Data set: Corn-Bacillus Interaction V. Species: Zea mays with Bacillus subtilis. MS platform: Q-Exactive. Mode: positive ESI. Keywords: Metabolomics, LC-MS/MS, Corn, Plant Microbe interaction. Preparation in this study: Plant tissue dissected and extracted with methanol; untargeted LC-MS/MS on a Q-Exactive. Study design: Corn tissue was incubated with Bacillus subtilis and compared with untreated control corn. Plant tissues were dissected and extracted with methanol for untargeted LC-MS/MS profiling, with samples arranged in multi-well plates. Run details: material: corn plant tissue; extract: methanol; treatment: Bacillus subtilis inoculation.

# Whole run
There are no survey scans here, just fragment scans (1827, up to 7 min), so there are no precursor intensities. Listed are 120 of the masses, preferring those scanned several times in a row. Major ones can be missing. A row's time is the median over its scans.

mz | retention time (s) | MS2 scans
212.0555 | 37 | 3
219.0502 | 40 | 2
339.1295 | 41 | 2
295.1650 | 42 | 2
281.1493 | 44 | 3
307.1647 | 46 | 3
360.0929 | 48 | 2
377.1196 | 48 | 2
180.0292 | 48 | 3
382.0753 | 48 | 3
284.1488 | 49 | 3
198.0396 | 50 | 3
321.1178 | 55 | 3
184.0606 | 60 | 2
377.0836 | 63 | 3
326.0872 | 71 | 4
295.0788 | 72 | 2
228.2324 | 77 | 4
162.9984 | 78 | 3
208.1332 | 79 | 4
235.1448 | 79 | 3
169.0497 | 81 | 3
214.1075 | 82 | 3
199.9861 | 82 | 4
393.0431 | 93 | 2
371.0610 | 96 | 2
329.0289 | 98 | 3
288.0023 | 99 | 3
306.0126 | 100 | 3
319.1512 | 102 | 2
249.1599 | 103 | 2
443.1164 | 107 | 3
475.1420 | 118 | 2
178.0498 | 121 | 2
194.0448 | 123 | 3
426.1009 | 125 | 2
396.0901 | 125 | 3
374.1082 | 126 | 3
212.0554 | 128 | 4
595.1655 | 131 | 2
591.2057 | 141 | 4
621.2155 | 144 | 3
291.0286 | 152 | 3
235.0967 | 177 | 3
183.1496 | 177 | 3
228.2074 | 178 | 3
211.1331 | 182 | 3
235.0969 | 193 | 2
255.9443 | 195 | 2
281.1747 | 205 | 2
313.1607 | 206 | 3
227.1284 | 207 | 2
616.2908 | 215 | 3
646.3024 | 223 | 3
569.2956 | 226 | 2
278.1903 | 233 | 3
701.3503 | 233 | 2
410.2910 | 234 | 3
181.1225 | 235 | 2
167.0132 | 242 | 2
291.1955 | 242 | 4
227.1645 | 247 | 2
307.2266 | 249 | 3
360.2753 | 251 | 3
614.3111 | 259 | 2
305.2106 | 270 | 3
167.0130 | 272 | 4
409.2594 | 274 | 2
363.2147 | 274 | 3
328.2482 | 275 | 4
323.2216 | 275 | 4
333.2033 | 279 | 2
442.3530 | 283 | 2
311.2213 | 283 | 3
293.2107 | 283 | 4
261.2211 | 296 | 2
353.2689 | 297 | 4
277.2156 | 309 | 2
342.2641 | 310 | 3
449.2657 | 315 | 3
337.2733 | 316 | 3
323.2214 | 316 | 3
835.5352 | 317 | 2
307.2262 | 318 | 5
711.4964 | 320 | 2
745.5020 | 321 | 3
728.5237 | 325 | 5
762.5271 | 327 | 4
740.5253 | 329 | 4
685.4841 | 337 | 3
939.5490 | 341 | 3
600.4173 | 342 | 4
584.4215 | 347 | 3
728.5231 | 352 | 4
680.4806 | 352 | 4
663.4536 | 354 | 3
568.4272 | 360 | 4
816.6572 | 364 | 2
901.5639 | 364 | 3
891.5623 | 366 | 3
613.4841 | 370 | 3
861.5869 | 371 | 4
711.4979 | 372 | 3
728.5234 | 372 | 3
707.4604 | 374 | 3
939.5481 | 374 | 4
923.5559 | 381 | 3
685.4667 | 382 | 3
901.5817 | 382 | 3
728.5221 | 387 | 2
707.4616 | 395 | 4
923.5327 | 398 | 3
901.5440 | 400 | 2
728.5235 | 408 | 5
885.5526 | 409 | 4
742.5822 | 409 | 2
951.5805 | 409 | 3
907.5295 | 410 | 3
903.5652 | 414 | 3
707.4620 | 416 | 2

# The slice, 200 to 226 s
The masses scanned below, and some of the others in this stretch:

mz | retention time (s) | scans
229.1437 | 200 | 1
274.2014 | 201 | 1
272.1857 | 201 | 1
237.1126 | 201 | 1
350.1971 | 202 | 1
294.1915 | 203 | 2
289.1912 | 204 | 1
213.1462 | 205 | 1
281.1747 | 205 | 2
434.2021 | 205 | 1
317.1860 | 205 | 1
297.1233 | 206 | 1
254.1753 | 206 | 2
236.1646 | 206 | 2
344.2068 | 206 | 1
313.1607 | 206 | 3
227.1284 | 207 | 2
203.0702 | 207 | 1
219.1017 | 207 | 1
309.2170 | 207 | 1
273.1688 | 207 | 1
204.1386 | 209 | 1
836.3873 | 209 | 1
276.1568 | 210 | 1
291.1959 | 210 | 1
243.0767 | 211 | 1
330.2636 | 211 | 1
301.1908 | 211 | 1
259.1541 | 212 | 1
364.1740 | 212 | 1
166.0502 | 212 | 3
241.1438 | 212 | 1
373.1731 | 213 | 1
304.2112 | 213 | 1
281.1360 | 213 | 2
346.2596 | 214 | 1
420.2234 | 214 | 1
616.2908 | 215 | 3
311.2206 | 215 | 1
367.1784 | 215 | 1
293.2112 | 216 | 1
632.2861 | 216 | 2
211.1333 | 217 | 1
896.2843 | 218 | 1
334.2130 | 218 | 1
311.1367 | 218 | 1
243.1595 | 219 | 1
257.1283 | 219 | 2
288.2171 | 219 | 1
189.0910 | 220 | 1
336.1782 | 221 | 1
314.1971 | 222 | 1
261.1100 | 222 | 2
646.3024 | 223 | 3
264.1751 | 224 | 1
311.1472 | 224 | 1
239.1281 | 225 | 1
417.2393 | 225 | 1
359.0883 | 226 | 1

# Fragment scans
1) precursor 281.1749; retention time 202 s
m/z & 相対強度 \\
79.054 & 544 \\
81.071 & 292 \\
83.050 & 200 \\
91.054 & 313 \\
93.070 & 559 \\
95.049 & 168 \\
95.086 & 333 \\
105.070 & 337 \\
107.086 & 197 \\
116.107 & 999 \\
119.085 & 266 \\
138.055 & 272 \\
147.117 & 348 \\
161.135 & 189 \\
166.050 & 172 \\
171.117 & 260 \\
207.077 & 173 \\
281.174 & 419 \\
Tentative composition C16H25O4+. Confidence 0.88.
Chance of each structure for C16H24O4 [M+H]+:
- CC1CCCC=CC2CC(O)CC2C(O)C=CC(=O)O1 (20%)
- not listed (80%)
Assigned peaks:
- 281.174 C16H25O4+ (precursor)
- 171.117 C13H15+
- 147.117 C11H15+
- 119.085 C9H11+
- 107.086 C8H11+
- 105.070 C8H9+
- 95.086 C7H11+
- 95.049 C6H7O+
- 93.070 C7H9+
- 91.054 C7H7+
- 83.050 C5H7O+
- 81.071 C6H9+
- 79.054 C6H7+

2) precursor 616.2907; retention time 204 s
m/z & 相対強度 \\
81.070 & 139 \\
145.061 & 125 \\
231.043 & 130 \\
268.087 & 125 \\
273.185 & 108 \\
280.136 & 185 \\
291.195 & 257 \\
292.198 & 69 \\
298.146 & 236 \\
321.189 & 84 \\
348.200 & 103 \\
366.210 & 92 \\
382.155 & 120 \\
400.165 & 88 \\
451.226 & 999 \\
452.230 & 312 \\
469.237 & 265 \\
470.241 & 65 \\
Tentative composition C28H46N3O10S+. This ion alone may not settle the call. Confidence 0.64.
Assigned peaks:
- 469.237 C23H37N2O6S+
- 400.165 C15H30NO9S+
- 298.146 C15H24NO3S+
- 291.195 C18H27O3+
- 280.136 C15H22NO2S+
- 273.185 C18H25O2+
- 268.087 C18H10N3+
- 145.061 C5H9N2O3+
- 81.070 C6H9+

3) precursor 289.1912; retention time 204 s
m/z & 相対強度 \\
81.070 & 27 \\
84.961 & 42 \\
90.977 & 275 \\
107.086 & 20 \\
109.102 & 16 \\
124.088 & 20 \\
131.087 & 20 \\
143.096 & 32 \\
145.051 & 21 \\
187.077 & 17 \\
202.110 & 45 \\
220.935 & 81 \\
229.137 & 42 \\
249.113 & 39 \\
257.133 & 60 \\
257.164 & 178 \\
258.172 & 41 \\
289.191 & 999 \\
Tentative composition C17H25N2O2+.

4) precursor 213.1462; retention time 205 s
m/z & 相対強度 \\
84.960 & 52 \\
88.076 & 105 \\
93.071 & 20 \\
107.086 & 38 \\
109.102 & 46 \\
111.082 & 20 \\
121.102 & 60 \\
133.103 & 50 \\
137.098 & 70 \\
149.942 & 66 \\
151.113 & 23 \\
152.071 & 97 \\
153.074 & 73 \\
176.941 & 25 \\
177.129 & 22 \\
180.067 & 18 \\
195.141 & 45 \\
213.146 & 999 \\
No confident match or formula.

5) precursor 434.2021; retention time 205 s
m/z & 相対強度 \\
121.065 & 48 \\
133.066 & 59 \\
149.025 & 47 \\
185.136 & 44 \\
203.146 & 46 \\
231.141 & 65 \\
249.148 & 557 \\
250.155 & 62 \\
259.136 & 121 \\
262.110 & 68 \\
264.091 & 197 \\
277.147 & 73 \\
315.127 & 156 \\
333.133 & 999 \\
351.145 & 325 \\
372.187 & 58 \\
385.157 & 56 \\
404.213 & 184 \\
C19H32NO10+; most likely C19H28O10 as [M+NH4]+. No structure assigned. This scan alone may not settle the call. Confidence 0.71.
Assigned peaks:
- 351.145 C18H23O7+
- 333.133 C18H21O6+
- 315.127 C11H23O10+
- 249.148 C15H21O3+
- 133.066 C9H9O+
- 121.065 C8H9O+

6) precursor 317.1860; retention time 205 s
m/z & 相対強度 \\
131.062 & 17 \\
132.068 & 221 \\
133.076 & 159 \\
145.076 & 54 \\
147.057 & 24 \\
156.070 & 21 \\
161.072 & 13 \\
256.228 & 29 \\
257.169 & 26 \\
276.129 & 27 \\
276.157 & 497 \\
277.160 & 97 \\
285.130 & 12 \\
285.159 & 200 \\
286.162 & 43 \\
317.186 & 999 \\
Tentative composition C18H25N2O3+. Confidence 0.72.
Assigned peaks:
- 317.186 C18H25N2O3+ (precursor)
- 285.159 C17H21N2O2+ (CH4O lost)
- 145.076 C9H9N2+
- 133.076 C8H9N2+
- 132.068 C8H8N2+•

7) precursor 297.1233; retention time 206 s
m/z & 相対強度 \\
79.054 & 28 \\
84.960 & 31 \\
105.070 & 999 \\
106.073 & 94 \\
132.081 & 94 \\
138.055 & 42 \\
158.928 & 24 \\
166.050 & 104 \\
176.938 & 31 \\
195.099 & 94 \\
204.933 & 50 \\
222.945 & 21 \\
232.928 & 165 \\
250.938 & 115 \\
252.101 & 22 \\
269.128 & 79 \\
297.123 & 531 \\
Tentative composition C17H17N2O3+. Confidence 0.83.
Chance of each structure:
- CCc1cc(=O)oc2nc(CCc3ccccc3)[nH]c(=O)c12 as [M+H]+ (5%)
- COc1cc2c(cc1O)N=CC1CC3C=CC=CC3N1C2=O as [M+H]+ (4%)
- O=C(O)C1=CC(=CC=NCCc2ccccc2)CC(C(=O)O)N1 as [M+H-H2O]+ (4%)
- not listed (87%)
Assigned peaks:
- 297.123 C17H17N2O3+ (precursor)
- 269.128 C16H17N2O2+ (CO lost)
- 166.050 C8H8NO3+
- 138.055 C7H8NO2+
- 132.081 C9H10N+
- 105.070 C8H9+

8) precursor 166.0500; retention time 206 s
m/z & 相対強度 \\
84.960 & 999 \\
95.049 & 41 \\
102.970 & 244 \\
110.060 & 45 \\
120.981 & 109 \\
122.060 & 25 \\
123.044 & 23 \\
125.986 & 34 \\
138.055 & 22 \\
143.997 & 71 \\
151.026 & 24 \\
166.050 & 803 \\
Probably not a sample metabolite as such: calcium adduct ion, CaC2H12N3O3+. Confidence 0.59.

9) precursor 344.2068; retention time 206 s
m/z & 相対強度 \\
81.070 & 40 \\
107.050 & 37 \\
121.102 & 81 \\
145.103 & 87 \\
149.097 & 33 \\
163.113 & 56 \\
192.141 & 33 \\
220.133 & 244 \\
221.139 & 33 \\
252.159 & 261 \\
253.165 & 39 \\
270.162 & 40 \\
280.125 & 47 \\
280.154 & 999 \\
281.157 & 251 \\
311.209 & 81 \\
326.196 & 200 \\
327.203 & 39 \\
Neutral losses: H2O to 326.196. Formula candidates: C17H30NO6+, score 0.82. Under C17H30NO6+: fragment formulas: 326.196 C17H28NO5+, 280.154 C15H22NO4+, 252.159 C14H22NO3+.

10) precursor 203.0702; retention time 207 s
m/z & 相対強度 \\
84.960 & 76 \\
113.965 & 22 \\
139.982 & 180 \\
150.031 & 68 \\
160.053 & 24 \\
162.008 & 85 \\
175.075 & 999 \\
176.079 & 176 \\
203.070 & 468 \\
Tentative composition C12H11O3+. Confidence 0.78.
Assigned peaks:
- 203.070 C12H11O3+ (precursor)
- 175.075 C11H11O2+ (CO lost)

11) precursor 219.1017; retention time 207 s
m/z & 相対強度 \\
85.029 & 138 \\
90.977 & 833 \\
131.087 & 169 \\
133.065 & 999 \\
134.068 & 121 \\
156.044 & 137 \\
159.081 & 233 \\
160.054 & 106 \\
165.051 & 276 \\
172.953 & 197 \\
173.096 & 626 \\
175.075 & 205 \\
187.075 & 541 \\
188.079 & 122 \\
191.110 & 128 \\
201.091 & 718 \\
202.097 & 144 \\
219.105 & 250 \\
C13H15O3+; most likely C13H14O3 as [M+H]+. No structure assigned. Confidence 0.81.
Assigned peaks:
- 201.091 C13H13O2+ (H2O lost)
- 187.075 C12H11O2+ (CH4O lost)
- 175.075 C11H11O2+ (C2H4O lost)
- 173.096 C12H13O+ (CH2O2 lost)
- 159.081 C11H11O+ (C2H4O2 lost)
- 133.065 C9H9O+ (C4H6O2 lost)
- 85.029 C4H5O2+

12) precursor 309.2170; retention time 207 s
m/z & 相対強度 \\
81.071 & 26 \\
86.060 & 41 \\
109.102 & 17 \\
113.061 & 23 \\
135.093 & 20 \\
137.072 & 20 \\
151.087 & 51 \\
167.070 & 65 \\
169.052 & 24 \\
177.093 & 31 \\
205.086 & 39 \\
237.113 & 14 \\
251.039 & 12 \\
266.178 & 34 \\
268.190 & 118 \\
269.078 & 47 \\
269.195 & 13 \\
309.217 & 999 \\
Low-mass fragments fit 113.061 C6H9O2+, 109.102 C8H13+, 86.060 C4H8NO+, 81.071 C6H9+. Formula candidates: C17H29N2O3+, score 0.38.

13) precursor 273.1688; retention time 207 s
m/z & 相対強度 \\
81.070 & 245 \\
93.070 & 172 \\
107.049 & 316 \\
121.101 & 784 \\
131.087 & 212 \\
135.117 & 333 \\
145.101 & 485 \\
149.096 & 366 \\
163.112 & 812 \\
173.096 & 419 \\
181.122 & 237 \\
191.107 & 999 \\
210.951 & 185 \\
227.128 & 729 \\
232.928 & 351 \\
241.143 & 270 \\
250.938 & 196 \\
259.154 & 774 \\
C14H25O5+; most likely C14H24O5 as [M+H]+. No structure assigned. Confidence 0.81.
Assigned peaks:
- 259.154 C13H23O5+ (CH2 lost)
- 241.143 C13H21O4+ (CH4O lost)
- 227.128 C12H19O4+ (C2H6O lost)
- 191.107 C12H15O2+
- 181.122 C11H17O2+ (C3H8O3 lost)
- 173.096 C12H13O+
- 163.112 C11H15O+
- 149.096 C10H13O+
- 145.101 C11H13+
- 135.117 C10H15+
- 121.101 C9H13+
- 107.049 C7H7O+
- 93.070 C7H9+
- 81.070 C6H9+

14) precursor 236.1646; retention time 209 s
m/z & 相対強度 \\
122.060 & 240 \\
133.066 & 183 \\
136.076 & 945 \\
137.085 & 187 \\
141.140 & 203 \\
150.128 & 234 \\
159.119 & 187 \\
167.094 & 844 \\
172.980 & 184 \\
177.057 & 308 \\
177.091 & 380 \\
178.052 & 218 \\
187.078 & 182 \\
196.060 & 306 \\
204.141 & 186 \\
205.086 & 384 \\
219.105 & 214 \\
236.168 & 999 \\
Neutral losses: C3H9N to 177.091. Low-mass fragments fit 150.128 C10H16N+.

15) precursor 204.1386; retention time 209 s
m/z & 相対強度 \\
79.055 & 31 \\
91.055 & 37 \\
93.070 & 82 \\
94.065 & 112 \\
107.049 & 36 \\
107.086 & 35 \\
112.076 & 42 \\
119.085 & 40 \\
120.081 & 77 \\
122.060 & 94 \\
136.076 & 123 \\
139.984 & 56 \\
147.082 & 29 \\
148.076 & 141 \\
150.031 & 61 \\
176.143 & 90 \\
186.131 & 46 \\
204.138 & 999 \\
Tentative composition C13H18NO+. This ion alone may not settle the call. Confidence 0.60.
Assigned peaks:
- 204.138 C13H18NO+ (precursor)
- 176.143 C12H18N+ (CO lost)
- 148.076 C9H10NO+ (C4H8 lost)
- 136.076 C8H10NO+ (C5H8 lost)
- 122.060 C7H8NO+ (C6H10 lost)
- 120.081 C8H10N+ (C5H8O lost)
- 119.085 C9H11+ (C4H7NO lost)
- 112.076 C6H10NO+ (C7H8 lost)
- 107.086 C8H11+ (C5H7NO lost)
- 107.049 C7H7O+ (C6H11N lost)
- 94.065 C6H8N+
- 93.070 C7H9+
- 91.055 C7H7+
- 79.055 C6H7+

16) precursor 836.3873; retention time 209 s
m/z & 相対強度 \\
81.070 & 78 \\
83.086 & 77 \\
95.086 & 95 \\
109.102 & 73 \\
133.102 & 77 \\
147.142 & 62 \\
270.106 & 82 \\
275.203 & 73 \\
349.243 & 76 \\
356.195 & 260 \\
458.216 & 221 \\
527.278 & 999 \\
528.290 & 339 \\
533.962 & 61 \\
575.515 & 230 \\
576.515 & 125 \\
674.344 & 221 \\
Low-mass fragments fit 133.102 C10H13+, 109.102 C8H13+, 95.086 C7H11+, 83.086 C6H11+, 81.070 C6H9+.

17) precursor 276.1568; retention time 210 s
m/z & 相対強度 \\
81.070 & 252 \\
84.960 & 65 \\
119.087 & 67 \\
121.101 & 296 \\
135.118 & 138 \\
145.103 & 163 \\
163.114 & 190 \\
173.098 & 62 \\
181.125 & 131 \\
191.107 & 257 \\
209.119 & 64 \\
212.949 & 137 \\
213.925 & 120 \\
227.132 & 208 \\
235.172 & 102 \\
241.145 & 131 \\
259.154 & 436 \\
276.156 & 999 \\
The ion is C14H23NNaO3+. This ion alone may not settle the call.

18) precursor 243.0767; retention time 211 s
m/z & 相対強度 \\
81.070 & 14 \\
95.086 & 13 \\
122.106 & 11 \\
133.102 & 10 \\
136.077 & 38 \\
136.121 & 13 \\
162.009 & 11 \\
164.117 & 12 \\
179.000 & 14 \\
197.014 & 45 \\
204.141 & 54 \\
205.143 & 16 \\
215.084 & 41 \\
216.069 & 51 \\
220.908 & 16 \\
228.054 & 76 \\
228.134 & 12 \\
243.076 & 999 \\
Tentative composition C13H11N2O3+.

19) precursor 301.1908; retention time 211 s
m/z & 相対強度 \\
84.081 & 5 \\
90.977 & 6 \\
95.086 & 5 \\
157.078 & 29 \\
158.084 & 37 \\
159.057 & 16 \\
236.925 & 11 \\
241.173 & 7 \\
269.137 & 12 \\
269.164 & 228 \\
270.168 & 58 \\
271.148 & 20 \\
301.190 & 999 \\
Tentative composition C18H25N2O2+. Confidence 0.57.
Assigned peaks:
- 301.190 C18H25N2O2+ (precursor)
- 269.164 C17H21N2O+ (CH4O lost)
- 158.084 C10H10N2+•

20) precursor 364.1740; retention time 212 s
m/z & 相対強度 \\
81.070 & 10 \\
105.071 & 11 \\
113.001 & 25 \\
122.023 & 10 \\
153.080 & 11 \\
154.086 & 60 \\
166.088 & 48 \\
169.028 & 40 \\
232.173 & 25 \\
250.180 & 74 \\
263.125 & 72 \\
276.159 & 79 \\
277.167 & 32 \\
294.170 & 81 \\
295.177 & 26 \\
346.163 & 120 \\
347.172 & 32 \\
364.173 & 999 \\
Neutral losses: H2O to 346.163. Low-mass fragments fit 105.071 C8H9+, 81.070 C6H9+.

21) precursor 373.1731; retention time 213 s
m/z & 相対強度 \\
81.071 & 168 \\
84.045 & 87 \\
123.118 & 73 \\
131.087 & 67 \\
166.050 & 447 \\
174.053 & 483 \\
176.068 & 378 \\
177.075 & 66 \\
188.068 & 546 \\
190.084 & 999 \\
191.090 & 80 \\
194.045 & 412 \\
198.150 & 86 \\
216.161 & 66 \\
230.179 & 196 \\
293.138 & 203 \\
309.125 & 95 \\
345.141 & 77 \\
Low-mass fragments fit 84.045 C4H6NO+, 81.071 C6H9+.

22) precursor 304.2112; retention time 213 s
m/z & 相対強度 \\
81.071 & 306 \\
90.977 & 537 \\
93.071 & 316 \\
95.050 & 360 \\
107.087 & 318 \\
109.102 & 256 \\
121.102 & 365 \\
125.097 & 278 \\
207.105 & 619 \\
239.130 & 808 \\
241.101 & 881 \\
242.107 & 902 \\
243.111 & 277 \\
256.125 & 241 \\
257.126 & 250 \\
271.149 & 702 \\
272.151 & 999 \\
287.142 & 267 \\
Low-mass fragments fit 125.097 C8H13O+, 121.102 C9H13+, 109.102 C8H13+, 107.087 C8H11+, 95.050 C6H7O+, 93.071 C7H9+, 81.071 C6H9+.

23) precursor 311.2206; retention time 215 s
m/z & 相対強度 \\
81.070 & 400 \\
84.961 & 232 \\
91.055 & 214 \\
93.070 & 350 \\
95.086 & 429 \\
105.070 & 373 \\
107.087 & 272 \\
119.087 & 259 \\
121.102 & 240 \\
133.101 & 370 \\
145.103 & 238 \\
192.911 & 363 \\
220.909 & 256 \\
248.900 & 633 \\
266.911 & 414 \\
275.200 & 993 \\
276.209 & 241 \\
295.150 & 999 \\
The ion is C18H31O4+.

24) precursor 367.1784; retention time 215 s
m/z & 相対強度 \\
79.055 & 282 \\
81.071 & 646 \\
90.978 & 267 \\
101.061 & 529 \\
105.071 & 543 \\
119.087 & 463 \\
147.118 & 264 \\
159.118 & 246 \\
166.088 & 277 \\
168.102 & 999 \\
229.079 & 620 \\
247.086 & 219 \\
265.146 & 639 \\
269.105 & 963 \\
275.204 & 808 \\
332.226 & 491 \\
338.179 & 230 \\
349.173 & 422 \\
Low-mass fragments fit 101.061 C5H9O2+, 81.071 C6H9+, 79.055 C6H7+.

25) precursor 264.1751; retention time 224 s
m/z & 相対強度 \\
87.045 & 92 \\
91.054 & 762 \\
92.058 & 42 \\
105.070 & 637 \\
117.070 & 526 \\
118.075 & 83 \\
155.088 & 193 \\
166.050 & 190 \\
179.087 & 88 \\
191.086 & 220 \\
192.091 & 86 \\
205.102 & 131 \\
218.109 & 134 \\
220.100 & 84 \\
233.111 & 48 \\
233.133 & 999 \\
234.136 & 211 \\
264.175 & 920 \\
The ion is C19H22N+. Confidence 1.00.
Assigned peaks:
- 264.175 C19H22N+ (precursor)
- 233.133 C18H17+ (CH5N lost)
- 218.109 C17H14+•
- 205.102 C16H13+ (C3H9N lost)
- 191.086 C15H11+ (C4H11N lost)
- 117.070 C9H9+
- 105.070 C8H9+
- 91.054 C7H7+

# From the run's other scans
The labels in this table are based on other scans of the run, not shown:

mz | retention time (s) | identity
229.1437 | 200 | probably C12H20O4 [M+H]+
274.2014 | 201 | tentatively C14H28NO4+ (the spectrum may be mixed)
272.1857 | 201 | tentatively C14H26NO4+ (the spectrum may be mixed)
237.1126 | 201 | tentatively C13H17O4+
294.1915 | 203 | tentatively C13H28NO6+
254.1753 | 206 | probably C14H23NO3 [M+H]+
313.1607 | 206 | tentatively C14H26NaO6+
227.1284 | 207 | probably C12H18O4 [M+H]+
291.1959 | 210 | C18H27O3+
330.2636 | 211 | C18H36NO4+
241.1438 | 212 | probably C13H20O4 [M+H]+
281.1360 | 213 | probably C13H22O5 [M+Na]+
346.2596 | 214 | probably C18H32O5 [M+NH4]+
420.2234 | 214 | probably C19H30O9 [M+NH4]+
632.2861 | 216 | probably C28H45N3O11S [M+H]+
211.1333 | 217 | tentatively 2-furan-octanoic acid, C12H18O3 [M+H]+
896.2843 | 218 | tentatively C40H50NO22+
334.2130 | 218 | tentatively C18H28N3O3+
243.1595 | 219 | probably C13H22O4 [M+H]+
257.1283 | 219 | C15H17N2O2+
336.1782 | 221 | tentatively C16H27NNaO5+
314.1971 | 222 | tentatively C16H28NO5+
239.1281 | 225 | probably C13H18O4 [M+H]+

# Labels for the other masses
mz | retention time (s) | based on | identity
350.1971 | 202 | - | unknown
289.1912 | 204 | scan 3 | tentatively C17H25N2O2+
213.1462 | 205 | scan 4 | unknown
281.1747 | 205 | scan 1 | tentatively C16H25O4+
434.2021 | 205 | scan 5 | probably C19H28O10 [M+NH4]+
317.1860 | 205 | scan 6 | tentatively C18H25N2O3+
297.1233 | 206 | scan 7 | tentatively C17H17N2O3+
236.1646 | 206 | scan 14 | unknown
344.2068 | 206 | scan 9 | unknown
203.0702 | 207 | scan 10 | tentatively C12H11O3+
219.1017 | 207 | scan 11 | probably C13H14O3 [M+H]+
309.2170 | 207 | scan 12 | unknown
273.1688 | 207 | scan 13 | probably C14H24O5 [M+H]+
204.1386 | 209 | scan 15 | tentatively C13H18NO+
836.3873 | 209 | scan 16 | unknown
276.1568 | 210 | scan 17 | probably C14H23NNaO3+
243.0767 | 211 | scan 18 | tentatively C13H11N2O3+
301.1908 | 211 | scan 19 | tentatively C18H25N2O2+
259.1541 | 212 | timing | probably [M+H]+ of the molecule that gives 281.1360 (C13H22O5)
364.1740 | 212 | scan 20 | unknown
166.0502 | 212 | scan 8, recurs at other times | probably a calcium adduct ion (perhaps background, or a peak's tail)
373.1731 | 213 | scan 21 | unknown
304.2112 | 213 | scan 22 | unknown
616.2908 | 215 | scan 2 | tentatively C28H46N3O10S+
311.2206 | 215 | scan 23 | probably C18H31O4+
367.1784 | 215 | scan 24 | unknown
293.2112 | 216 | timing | probably [M+H-2H2O]+ of the molecule that gives 346.2596 (C18H32O5)
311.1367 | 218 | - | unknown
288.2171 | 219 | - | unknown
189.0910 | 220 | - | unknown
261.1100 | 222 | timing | probably [M+Na]+ of the molecule that gives 239.1281 (C13H18O4)
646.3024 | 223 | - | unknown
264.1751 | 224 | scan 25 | C19H22N+
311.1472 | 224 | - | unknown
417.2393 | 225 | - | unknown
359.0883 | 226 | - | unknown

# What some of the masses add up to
- At 213 s, 2 masses probably come from one molecule, C13H22O5: 281.1360 [M+Na]+ and 259.1541 [M+H]+.
- At 214 s, 2 masses probably come from one molecule, C18H32O5: 346.2596 [M+NH4]+ and 293.2112 [M+H-2H2O]+.
- At 225 s, 2 masses probably come from one molecule, C13H18O4: 239.1281 [M+H]+ and 261.1100 [M+Na]+.